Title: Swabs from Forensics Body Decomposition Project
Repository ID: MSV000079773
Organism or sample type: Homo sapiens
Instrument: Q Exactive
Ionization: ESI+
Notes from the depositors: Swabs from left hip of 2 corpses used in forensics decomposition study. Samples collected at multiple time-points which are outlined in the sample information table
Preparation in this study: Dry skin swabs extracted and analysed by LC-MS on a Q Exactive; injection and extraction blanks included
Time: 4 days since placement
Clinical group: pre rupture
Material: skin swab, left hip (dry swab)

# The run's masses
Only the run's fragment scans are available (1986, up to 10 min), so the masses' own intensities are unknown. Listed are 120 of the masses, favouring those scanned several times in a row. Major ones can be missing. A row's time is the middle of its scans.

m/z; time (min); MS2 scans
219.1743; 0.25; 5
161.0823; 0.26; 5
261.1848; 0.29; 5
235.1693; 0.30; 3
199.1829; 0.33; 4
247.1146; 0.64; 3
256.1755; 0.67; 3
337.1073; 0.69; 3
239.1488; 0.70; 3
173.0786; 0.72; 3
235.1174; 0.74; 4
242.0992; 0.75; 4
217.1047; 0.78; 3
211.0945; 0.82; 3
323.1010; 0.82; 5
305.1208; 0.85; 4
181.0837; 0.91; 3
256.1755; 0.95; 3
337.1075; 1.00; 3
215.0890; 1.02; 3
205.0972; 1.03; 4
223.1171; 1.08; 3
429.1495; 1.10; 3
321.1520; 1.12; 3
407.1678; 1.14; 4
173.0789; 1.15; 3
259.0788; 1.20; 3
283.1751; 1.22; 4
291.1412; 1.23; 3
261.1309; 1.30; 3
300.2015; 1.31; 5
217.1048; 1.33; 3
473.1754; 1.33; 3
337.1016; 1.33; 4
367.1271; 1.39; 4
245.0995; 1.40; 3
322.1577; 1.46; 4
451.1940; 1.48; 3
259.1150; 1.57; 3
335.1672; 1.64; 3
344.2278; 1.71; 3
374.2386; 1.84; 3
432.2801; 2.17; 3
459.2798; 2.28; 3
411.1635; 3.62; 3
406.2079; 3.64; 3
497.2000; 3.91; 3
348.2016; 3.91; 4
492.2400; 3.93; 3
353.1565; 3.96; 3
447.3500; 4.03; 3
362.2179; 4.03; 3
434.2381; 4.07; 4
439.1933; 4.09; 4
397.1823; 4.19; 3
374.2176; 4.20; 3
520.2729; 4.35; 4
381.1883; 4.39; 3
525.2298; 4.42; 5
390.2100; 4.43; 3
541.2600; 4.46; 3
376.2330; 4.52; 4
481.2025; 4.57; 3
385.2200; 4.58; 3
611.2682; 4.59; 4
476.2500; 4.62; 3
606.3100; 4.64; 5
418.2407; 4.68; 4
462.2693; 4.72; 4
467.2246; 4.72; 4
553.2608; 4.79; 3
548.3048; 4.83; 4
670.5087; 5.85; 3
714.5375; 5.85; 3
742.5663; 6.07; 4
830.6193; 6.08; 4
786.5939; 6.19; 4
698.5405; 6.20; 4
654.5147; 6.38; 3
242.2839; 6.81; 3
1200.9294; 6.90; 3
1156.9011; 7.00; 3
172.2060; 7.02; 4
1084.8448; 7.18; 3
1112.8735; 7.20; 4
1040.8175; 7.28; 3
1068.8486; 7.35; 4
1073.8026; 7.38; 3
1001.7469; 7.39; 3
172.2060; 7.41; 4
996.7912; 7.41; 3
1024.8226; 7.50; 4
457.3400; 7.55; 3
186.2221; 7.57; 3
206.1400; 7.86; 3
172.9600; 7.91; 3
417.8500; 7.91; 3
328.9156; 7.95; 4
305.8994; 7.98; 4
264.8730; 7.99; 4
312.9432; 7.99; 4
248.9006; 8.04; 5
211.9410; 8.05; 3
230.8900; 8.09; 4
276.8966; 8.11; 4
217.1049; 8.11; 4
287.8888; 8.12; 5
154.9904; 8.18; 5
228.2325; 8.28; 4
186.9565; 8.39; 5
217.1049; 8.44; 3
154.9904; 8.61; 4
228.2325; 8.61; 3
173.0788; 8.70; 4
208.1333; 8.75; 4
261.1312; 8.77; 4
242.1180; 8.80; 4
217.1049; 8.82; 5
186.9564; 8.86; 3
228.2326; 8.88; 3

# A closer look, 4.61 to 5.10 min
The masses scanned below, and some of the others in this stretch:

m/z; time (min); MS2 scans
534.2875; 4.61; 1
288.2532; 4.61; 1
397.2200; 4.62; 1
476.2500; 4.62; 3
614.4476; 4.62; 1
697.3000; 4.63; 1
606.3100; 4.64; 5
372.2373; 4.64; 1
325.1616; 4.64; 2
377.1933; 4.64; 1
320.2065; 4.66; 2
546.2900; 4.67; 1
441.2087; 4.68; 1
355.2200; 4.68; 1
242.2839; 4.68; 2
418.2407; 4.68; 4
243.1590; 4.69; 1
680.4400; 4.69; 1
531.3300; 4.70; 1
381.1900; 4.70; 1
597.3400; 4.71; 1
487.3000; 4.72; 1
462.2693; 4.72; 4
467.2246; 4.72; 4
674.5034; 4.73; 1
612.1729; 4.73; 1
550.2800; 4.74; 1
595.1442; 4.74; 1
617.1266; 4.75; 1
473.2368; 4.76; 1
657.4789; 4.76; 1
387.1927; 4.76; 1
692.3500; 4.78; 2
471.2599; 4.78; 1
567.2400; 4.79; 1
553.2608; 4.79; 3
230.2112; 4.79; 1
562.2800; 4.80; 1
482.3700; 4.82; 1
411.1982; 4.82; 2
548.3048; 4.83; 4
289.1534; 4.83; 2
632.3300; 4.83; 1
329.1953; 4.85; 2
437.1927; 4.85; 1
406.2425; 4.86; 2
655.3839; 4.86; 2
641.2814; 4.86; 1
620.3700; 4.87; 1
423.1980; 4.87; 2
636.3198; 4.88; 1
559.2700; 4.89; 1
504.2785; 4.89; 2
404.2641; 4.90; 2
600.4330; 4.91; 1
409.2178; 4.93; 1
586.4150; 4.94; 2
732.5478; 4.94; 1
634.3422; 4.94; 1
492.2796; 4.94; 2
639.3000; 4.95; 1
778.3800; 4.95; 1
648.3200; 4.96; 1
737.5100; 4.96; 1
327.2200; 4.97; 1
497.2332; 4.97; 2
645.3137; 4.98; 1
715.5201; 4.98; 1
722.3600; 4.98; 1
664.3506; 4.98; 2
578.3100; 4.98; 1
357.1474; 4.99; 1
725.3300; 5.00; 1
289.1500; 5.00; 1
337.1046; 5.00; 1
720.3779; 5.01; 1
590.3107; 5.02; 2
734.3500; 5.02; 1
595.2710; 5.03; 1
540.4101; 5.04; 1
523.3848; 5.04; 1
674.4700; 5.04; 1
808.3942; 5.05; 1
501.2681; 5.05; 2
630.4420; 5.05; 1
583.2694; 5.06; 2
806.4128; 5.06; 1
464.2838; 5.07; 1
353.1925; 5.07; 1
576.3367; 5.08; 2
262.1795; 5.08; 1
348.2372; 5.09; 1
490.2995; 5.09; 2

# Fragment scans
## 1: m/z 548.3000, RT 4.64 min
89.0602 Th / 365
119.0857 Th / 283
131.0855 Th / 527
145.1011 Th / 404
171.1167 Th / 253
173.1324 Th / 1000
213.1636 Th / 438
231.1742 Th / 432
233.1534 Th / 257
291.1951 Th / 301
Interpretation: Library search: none. Candidate ion formulas, none certain: C26H47NO9P+, score 0.10. Low-mass fragments fit 173.1324 C13H17+, 145.1011 C11H13+, 131.0855 C10H11+, 119.0857 C9H11+, 89.0602 C4H9O2+.

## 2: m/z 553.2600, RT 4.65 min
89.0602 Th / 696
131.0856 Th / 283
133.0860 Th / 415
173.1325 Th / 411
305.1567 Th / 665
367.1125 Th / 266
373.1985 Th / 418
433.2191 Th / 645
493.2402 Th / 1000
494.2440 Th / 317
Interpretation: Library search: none. Formula: undetermined. Losses from the precursor: C2H4O2 to 493.2402, C6H12O6 to 373.1985. Low-mass fragments fit 173.1325 C13H17+, 131.0856 C10H11+, 89.0602 C4H9O2+.

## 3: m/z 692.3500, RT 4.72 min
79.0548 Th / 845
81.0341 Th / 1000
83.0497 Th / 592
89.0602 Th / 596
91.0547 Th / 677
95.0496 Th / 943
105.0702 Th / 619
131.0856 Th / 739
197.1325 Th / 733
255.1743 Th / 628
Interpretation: Assigned product ions: 197.1325 C15H17+, 131.0856 C10H11+, 95.0496 C6H7O+, 91.0547 C7H7+, 81.0341 C5H5O+, 79.0548 C6H7+. Tentative composition C32H54NO15+. Estimated probability 0.52.

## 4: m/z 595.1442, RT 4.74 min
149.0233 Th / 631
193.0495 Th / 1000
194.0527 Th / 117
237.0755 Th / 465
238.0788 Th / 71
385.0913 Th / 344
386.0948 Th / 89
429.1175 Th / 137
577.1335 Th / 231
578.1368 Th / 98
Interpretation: Fragment formulas: 193.0495 C10H9O4+, 149.0233 C8H5O3+. [M+H]+ of C30H26O13; best candidate, uncertain: O=C(O)c1ccc(C(=O)OCCOC(=O)c2ccc(C(=O)OCCOC(=O)c3ccc(C(=O)OCCO)cc3)cc2)cc1. Estimated probability 0.61.
Ranked candidates for C30H26O13 [M+H]+:
  61% O=C(O)c1ccc(C(=O)OCCOC(=O)c2ccc(C(=O)OCCOC(=O)c3ccc(C(=O)OCCO)cc3)cc2)cc1
  39% not listed

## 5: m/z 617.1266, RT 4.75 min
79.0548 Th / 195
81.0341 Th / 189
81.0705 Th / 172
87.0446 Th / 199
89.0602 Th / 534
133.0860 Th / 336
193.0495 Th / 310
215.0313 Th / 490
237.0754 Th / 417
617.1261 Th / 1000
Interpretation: Comes out with scan 4, and the two masses fit one molecule, C30H26O13, as [M+H]+ there and [M+Na]+ here. [M+Na]+ of C30H26O13; best candidate, uncertain: O=C(O)c1ccc(C(=O)OCCOC(=O)c2ccc(C(=O)OCCOC(=O)c3ccc(C(=O)OCCO)cc3)cc2)cc1. This ion alone may not settle the call. Estimated probability 0.55.

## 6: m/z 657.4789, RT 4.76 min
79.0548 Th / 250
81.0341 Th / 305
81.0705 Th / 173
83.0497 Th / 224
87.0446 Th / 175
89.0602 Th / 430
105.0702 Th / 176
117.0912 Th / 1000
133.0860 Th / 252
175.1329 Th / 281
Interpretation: Fragment formulas: 117.0912 C6H13O2+, 89.0602 C4H9O2+, 81.0341 C5H5O+. [M+H]+ of C33H68O12, probably PPG (11), CC(O)COC(C)COC(C)COC(C)COC(C)COC(C)COC(C)COC(C)COC(C)COC(C)COC(C)CO. Estimated probability 0.77. Class: Organooxygen compounds.
Ranked candidates for C33H68O12 [M+H]+:
  77% PPG (11), CC(O)COC(C)COC(C)COC(C)COC(C)COC(C)COC(C)COC(C)COC(C)COC(C)COC(C)CO
  23% not listed

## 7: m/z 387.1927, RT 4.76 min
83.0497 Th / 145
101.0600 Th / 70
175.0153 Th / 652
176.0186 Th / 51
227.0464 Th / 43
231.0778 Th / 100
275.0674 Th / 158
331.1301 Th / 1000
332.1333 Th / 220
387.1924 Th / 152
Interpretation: Peaks explained: 331.1301 C17H19N2O5+, 275.0674 C13H11N2O5+. Tentative composition C21H27N2O5+. Estimated probability 0.75.

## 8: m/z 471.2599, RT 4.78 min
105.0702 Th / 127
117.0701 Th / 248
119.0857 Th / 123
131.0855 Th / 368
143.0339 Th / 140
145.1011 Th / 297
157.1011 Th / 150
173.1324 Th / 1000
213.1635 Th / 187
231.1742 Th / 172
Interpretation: Peaks explained: 173.1324 C13H17+, 145.1011 C11H13+, 131.0855 C10H11+. Tentative composition C24H39O9+. Estimated probability 0.62.

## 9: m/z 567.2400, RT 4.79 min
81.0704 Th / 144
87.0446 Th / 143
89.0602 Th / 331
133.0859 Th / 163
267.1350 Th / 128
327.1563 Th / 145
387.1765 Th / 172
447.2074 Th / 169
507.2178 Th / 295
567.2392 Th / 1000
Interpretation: C26H40NaO12+; most likely C26H40O12 as [M+Na]+. No structure assigned. This ion alone may not settle the call. Estimated probability 0.85.

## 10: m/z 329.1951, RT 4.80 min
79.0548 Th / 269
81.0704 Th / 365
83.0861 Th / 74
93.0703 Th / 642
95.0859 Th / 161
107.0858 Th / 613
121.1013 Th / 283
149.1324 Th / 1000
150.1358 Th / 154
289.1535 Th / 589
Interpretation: Assigned product ions: 149.1324 C11H17+, 107.0858 C8H11+, 93.0703 C7H9+, 81.0704 C6H9+. C17H29O6+; most likely C17H28O6 as [M+H]+. No structure assigned. Estimated probability 0.86. Class: Carboxylic acids and derivatives.

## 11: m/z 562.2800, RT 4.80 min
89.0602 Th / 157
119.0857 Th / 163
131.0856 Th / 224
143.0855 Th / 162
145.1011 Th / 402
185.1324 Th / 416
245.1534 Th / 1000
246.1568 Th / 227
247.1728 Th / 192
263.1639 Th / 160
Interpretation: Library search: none. Candidate ion formulas, none certain: C33H40NO7+, score 0.64. Under C33H40NO7+: assigned ions: 245.1534 C16H21O2+, 185.1324 C14H17+, 145.1011 C11H13+.

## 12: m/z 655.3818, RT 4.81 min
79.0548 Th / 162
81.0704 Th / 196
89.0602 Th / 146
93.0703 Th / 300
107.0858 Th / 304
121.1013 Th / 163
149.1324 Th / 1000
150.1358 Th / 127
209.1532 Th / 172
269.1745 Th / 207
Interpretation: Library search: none. Candidate ion formulas, none certain: C38H55O9+, score 0.13; C36H56NaO9+, score 0.09. Low-mass fragments fit 149.1324 C11H17+, 121.1013 C9H13+, 107.0858 C8H11+, 93.0703 C7H9+, 81.0704 C6H9+.

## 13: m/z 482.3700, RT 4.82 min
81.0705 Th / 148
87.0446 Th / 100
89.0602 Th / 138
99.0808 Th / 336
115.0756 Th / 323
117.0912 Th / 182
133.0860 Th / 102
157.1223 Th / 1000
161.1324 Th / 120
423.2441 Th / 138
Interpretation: Fragment formulas: 157.1223 C9H17O2+, 99.0808 C6H11O+. C24H52NO8+; most likely C24H48O8 as [M+NH4]+. No structure assigned. Estimated probability 0.90.

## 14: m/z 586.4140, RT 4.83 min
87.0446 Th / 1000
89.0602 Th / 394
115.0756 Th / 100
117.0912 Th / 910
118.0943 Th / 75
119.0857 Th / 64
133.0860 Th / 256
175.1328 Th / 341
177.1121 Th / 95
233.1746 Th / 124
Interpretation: Tentative composition C28H60NO11+. Estimated probability 0.59.

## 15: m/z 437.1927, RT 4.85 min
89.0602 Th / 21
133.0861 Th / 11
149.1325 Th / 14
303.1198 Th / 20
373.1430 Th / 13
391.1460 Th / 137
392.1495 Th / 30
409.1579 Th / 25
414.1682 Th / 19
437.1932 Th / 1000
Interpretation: Tentative composition C24H30NaO6+. A better scan would help confirm this.

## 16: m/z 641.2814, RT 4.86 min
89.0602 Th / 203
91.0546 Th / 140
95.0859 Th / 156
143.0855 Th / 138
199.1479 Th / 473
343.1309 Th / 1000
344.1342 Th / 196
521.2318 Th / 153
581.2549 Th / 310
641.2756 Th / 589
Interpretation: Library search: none. Formula: undetermined. Low-mass fragments fit 143.0855 C11H11+, 95.0859 C7H11+, 91.0546 C7H7+, 89.0602 C4H9O2+.

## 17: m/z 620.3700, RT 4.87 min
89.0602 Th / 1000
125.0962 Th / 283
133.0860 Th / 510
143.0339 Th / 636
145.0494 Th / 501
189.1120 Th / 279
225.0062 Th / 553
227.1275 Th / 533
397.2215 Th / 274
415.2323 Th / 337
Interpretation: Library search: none. Formula: undetermined. Low-mass fragments fit 89.0602 C4H9O2+.

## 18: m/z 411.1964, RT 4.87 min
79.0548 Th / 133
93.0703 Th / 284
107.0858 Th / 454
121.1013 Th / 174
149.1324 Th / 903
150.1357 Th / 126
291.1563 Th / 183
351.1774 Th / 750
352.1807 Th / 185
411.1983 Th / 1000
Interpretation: Fragments: 351.1774 C17H28NaO6+, 291.1563 C15H24NaO4+, 149.1324 C11H17+, 121.1013 C9H13+, 107.0858 C8H11+, 93.0703 C7H9+. C19H32NaO8+; most likely C19H32O8 as [M+Na]+. No structure assigned. Estimated probability 0.79.

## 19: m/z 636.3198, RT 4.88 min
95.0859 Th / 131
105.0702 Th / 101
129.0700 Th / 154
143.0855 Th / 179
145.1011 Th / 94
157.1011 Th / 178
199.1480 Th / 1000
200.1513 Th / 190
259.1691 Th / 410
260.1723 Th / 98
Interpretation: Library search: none. Formula: undetermined. Low-mass fragments fit 157.1011 C12H13+, 143.0855 C11H11+, 129.0700 C10H9+, 105.0702 C8H9+, 95.0859 C7H11+.

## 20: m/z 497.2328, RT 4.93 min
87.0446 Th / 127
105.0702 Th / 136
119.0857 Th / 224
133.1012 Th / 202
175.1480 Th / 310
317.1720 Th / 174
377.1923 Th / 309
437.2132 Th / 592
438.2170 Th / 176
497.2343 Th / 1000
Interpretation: Tentative composition C23H38NaO10+. This ion alone may not settle the call. Estimated probability 0.68.

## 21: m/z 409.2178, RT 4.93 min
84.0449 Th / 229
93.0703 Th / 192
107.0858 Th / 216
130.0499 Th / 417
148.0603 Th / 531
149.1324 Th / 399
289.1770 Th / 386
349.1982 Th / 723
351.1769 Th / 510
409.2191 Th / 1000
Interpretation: Tentative composition C20H34NaO7+. A better scan would help confirm this. Estimated probability 0.66.

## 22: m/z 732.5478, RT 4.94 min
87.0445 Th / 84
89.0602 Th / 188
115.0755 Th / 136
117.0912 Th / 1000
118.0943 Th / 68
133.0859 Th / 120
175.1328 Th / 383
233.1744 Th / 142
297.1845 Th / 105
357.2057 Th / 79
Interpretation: Assigned product ions: 175.1328 C9H19O3+, 117.0912 C6H13O2+. [M+NH4]+ of C36H74O13; best candidate, uncertain: PPG (12), CC(O)COC(C)COC(C)COC(C)COC(C)COC(C)COC(C)COC(C)COC(C)COC(C)COC(C)COC(C)CO. Estimated probability 0.67. Class: Organooxygen compounds.
Ranked candidates for C36H74O13 [M+NH4]+:
  67% PPG (12), CC(O)COC(C)COC(C)COC(C)COC(C)COC(C)COC(C)COC(C)COC(C)COC(C)COC(C)COC(C)CO
  5% OCCCOCCCOCCCOCCCOCCCOCCCOCCCOCCCOCCCOCCCOCCCOCCCO
  28% not listed

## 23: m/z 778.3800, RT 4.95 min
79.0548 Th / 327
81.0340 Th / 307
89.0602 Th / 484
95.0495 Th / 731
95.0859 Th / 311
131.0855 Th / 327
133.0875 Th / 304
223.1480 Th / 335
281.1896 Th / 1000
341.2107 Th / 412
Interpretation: Fragment formulas: 341.2107 C22H29O3+, 281.1896 C20H25O+, 223.1480 C17H19+, 131.0855 C10H11+, 95.0495 C6H7O+, 89.0602 C4H9O2+. Tentative composition C36H60NO17+. Estimated probability 0.56.

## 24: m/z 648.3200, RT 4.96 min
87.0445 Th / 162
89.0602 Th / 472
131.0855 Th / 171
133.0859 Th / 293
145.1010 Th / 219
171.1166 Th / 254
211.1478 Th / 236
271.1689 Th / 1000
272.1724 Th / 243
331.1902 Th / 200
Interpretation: Fragments: 331.1902 C20H27O4+, 271.1689 C18H23O2+, 211.1478 C16H19+, 171.1166 C13H15+, 145.1010 C11H13+, 89.0602 C4H9O2+. Tentative composition C30H50NO14+. Estimated probability 0.59.

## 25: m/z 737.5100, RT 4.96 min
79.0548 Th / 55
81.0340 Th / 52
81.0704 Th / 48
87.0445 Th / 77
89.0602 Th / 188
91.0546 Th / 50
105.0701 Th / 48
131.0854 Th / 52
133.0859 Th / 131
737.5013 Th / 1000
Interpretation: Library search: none. Formula: undetermined. Low-mass fragments fit 131.0854 C10H11+, 89.0602 C4H9O2+, 87.0445 C4H7O2+, 81.0340 C5H5O+, 79.0548 C6H7+.

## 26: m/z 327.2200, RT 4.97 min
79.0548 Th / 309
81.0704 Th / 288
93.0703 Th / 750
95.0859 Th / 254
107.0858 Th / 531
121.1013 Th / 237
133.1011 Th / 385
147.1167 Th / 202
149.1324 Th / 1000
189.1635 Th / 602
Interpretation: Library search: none. Formula: undetermined. Low-mass fragments fit 149.1324 C11H17+, 107.0858 C8H11+, 93.0703 C7H9+, 81.0704 C6H9+, 79.0548 C6H7+.

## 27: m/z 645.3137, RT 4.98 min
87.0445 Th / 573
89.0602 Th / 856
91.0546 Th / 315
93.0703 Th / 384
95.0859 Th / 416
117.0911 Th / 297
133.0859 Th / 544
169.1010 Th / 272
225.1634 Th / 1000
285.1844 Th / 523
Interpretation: Peaks explained: 285.1844 C19H25O2+, 225.1634 C17H21+, 95.0859 C7H11+, 93.0703 C7H9+, 89.0602 C4H9O2+, 87.0445 C4H7O2+. Tentative composition C31H49O14+. Estimated probability 0.65.

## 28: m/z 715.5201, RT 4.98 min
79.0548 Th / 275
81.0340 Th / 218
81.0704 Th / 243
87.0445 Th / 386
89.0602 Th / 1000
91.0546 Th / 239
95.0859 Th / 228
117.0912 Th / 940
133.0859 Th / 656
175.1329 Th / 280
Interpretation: Appears at about the same time as scan 22, and the two masses fit one molecule, C36H74O13, as [M+NH4]+ there and [M+H]+ here. That would make the ion C36H75O13+.

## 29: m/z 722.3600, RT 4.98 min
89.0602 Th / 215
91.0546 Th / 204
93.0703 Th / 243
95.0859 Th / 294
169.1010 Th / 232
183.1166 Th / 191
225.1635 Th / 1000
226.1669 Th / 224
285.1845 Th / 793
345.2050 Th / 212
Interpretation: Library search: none. Formula: undetermined. Low-mass fragments fit 169.1010 C13H13+, 95.0859 C7H11+, 93.0703 C7H9+, 91.0546 C7H7+, 89.0602 C4H9O2+.

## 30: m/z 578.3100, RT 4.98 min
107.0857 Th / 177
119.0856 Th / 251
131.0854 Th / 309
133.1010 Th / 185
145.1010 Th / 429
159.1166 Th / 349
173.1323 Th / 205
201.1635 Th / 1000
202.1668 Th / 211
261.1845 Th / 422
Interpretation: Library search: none. Candidate ion formulas, none certain: C27H49NO10P+, score 0.53; C34H44NO7+, score 0.16. If right, neutral C27H48NO10P, [M+H]+. Under C27H49NO10P+: fragment formulas: 261.1845 C17H25O2+, 201.1635 C15H21+, 145.1010 C11H13+.

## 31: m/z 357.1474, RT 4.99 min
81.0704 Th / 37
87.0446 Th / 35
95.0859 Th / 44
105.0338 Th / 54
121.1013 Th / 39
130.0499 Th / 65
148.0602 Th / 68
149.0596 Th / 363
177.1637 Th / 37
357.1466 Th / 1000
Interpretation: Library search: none. Candidate ion formulas, none certain: C16H25N2O5S+, score 0.47. Low-mass fragments fit 130.0499 C5H8NO3+, 121.1013 C9H13+, 95.0859 C7H11+, 87.0446 C4H7O2+, 81.0704 C6H9+.

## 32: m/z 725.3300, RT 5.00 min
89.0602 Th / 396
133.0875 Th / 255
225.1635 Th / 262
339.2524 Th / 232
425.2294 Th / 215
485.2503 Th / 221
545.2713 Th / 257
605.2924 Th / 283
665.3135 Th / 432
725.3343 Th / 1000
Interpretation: Assigned product ions: 665.3135 C41H45O8+, 605.2924 C39H41O6+, 225.1635 C17H21+. Tentative composition C43H49O10+. Estimated probability 0.53.

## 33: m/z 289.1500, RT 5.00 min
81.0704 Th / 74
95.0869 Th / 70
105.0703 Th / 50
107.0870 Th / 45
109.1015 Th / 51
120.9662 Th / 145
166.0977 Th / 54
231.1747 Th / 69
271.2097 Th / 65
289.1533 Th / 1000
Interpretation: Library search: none. Formula: undetermined. Low-mass fragments fit 166.0977 C8H12N3O+, 81.0704 C6H9+.

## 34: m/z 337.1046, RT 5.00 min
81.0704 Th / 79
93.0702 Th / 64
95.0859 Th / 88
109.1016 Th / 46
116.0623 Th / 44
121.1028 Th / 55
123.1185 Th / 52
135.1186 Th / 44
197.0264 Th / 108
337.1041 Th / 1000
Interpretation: Tentative composition C18H18NaO5+.

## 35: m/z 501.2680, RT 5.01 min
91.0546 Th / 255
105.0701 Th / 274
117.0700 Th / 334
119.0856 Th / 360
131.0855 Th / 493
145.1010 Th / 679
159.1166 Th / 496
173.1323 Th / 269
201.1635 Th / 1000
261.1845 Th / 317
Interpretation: Fragments: 201.1635 C15H21+, 159.1166 C12H15+, 145.1010 C11H13+, 131.0855 C10H11+, 119.0856 C9H11+, 117.0700 C9H9+. Tentative composition C25H41O10+. Estimated probability 0.59.

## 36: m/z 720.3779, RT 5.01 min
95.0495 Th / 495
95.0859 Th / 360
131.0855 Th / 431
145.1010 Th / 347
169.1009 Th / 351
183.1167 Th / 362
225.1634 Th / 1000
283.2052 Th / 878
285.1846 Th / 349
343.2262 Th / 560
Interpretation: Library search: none. Candidate ion formulas, none certain: C34H58NO15+, score 0.29. Low-mass fragments fit 169.1009 C13H13+, 145.1010 C11H13+, 131.0855 C10H11+, 95.0859 C7H11+, 95.0495 C6H7O+.

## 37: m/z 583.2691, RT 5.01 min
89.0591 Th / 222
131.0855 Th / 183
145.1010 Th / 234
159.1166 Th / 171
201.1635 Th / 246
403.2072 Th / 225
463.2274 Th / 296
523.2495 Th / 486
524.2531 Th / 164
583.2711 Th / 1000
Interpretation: Tentative composition C27H44NaO12+. This ion alone may not settle the call. Estimated probability 0.64.

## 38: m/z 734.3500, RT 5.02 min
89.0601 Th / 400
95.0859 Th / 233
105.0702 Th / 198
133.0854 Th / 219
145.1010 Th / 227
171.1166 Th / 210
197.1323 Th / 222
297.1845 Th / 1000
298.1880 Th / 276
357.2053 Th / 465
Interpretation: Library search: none. Candidate ion formulas, none certain: C36H52N3O13+, score 0.12. Low-mass fragments fit 171.1166 C13H15+, 145.1010 C11H13+, 105.0702 C8H9+, 95.0859 C7H11+, 89.0601 C4H9O2+.

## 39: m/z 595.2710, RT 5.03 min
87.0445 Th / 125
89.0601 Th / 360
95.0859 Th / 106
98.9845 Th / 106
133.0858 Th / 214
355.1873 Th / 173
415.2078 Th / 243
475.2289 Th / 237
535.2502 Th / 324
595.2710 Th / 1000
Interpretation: C28H44NaO12+; most likely C28H44O12 as [M+Na]+. No structure assigned. This ion alone may not settle the call. Estimated probability 0.80.

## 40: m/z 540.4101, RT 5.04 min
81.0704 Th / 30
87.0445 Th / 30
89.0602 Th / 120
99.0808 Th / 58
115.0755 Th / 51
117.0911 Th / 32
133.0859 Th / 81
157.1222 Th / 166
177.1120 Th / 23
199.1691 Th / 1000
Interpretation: Fragments: 199.1691 C12H23O2+, 157.1222 C9H17O2+. Tentative composition C27H58NO9+. Estimated probability 0.54.
Ranked candidates for C27H54O9 [M+NH4]+:
  33% CCCCCCCCCC(=O)OCCOCCOCCOCCOCCOCCOCCOC(C)C
  67% not listed

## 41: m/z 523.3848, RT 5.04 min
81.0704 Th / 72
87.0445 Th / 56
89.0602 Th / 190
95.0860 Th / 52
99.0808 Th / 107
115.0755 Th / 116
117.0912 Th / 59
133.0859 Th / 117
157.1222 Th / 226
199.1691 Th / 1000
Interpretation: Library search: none. Candidate ion formulas, none certain: C27H55O9+, score 0.72. If right, neutral C27H54O9, [M+H]+. Under C27H55O9+: peaks explained: 199.1691 C12H23O2+, 157.1222 C9H17O2+, 115.0755 C6H11O2+, 99.0808 C6H11O+, 89.0602 C4H9O2+, 81.0704 C6H9+.

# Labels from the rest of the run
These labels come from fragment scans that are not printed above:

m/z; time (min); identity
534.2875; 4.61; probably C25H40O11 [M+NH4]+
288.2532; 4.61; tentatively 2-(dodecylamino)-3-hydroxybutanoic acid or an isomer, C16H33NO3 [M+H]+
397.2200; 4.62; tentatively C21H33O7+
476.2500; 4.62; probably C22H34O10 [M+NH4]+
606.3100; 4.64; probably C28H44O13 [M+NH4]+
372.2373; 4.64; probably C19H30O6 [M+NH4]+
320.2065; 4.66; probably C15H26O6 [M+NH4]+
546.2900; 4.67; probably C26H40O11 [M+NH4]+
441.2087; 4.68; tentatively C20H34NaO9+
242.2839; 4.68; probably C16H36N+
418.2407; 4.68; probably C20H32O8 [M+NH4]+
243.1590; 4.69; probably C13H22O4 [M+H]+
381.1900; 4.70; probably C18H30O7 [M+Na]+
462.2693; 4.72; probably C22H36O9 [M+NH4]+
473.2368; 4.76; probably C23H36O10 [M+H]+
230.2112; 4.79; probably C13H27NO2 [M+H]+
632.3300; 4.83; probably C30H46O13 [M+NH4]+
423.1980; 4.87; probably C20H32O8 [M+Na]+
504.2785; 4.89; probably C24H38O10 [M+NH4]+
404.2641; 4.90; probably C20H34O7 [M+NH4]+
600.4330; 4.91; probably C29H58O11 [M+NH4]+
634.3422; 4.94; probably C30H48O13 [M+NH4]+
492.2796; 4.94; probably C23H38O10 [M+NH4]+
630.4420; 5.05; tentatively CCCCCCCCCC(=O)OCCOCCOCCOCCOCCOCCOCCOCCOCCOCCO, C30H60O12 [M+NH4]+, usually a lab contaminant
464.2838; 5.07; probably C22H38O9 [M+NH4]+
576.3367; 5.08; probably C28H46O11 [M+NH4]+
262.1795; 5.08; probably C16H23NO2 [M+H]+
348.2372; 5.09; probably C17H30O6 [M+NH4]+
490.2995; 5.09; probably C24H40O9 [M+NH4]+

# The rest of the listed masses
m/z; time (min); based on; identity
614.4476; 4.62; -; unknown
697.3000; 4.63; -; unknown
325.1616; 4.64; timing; probably [M+Na]+ of the molecule that gives 320.2065 (C15H26O6)
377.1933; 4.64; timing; probably [M+Na]+ of the molecule that gives 372.2373 (C19H30O6)
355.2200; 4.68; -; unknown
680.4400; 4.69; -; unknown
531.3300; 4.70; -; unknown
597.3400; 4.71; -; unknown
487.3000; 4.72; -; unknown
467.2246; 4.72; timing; probably [M+Na]+ of the molecule that gives 462.2693 (C22H36O9)
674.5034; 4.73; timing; probably [M+NH4]+ of the molecule that gives 657.4789 (likely PPG (11)), usually a lab contaminant
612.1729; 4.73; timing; probably [M+NH4]+ of the molecule that gives 595.1442 (C30H26O13), usually a lab contaminant
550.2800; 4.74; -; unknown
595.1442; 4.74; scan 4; tentatively O=C(O)c1ccc(C(=O)OCCOC(=O)c2ccc(C(=O)OCCOC(=O)c3ccc(C(=O)OCCO)cc3)cc2)cc1, C30H26O13 [M+H]+, usually a lab contaminant
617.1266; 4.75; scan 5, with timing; probably [M+Na]+ of the molecule that gives 595.1442 (C30H26O13), usually a lab contaminant
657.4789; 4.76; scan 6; likely PPG (11), C33H68O12 [M+H]+, usually a lab contaminant
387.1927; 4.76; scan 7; tentatively C21H27N2O5+
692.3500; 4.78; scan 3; tentatively C32H54NO15+
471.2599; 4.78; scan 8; tentatively C24H39O9+
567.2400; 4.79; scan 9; probably C26H40O12 [M+Na]+
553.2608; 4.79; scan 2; unknown
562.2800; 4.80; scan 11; unknown
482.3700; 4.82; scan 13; probably C24H48O8 [M+NH4]+
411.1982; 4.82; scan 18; probably C19H32O8 [M+Na]+
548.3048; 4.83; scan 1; unknown
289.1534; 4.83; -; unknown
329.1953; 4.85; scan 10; probably C17H28O6 [M+H]+
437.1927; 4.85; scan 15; tentatively C24H30NaO6+
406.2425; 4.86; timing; probably [M+NH4]+ of the molecule that gives 411.1982 (C19H32O8)
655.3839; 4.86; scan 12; unknown
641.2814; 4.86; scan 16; unknown
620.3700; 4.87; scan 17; unknown
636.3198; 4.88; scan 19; unknown
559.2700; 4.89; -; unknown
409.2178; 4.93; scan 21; tentatively C20H34NaO7+
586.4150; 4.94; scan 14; tentatively C28H60NO11+
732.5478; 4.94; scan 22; tentatively PPG (12), C36H74O13 [M+NH4]+, usually a lab contaminant
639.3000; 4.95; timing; probably [M+Na]+ of the molecule that gives 634.3422 (C30H48O13)
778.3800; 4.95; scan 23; tentatively C36H60NO17+
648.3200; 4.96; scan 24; tentatively C30H50NO14+
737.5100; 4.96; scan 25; unknown
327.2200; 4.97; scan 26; unknown
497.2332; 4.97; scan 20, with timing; probably [M+Na]+ of the molecule that gives 492.2796 (C23H38O10)
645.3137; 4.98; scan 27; tentatively C31H49O14+
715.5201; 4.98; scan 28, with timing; probably [M+H]+ of the molecule that gives 732.5478 (tentatively PPG (12)), usually a lab contaminant
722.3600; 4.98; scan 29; unknown
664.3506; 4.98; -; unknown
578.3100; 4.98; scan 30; unknown
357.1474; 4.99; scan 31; unknown
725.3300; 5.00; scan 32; tentatively C43H49O10+
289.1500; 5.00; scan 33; unknown
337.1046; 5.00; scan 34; tentatively C18H18NaO5+
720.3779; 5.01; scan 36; unknown
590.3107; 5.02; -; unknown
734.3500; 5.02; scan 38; unknown
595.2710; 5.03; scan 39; probably C28H44O12 [M+Na]+
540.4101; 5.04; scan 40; tentatively C27H58NO9+
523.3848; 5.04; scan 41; unknown
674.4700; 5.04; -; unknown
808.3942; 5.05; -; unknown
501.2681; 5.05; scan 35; tentatively C25H41O10+
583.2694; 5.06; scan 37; tentatively C27H44NaO12+
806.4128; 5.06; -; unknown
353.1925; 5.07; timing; probably [M+Na]+ of the molecule that gives 348.2372 (C17H30O6)

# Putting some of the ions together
- At 4.64 min, 2 masses probably come from one molecule, C19H30O6: 372.2373 [M+NH4]+ and 377.1933 [M+Na]+.
- At 4.66 min, 2 masses probably come from one molecule, C15H26O6: 320.2065 [M+NH4]+ and 325.1616 [M+Na]+.
- At 4.72 min, 2 masses probably come from one molecule, C22H36O9: 462.2693 [M+NH4]+ and 467.2246 [M+Na]+.
- At 4.74 min, 3 masses probably come from one molecule, tentatively O=C(O)c1ccc(C(=O)OCCOC(=O)c2ccc(C(=O)OCCOC(=O)c3ccc(C(=O)OCCO)cc3)cc2)cc1 (C30H26O13), usually a lab contaminant: 595.1442 [M+H]+, 617.1266 [M+Na]+ and 612.1729 [M+NH4]+.
- At 4.76 min, 2 masses probably come from one molecule, likely PPG (11) (C33H68O12), usually a lab contaminant: 657.4789 [M+H]+ and 674.5034 [M+NH4]+.
- At 4.82 min, 2 masses probably come from one molecule, C19H32O8: 411.1982 [M+Na]+ and 406.2425 [M+NH4]+.
- At 4.94 min, 2 masses probably come from one molecule, tentatively PPG (12) (C36H74O13), usually a lab contaminant: 732.5478 [M+NH4]+ and 715.5201 [M+H]+.
- At 4.94 min, 2 masses probably come from one molecule, C30H48O13: 634.3422 [M+NH4]+ and 639.3000 [M+Na]+.
- At 4.94 min, 2 masses probably come from one molecule, C23H38O10: 492.2796 [M+NH4]+ and 497.2332 [M+Na]+.
- At 5.09 min, 2 masses probably come from one molecule, C17H30O6: 348.2372 [M+NH4]+ and 353.1925 [M+Na]+.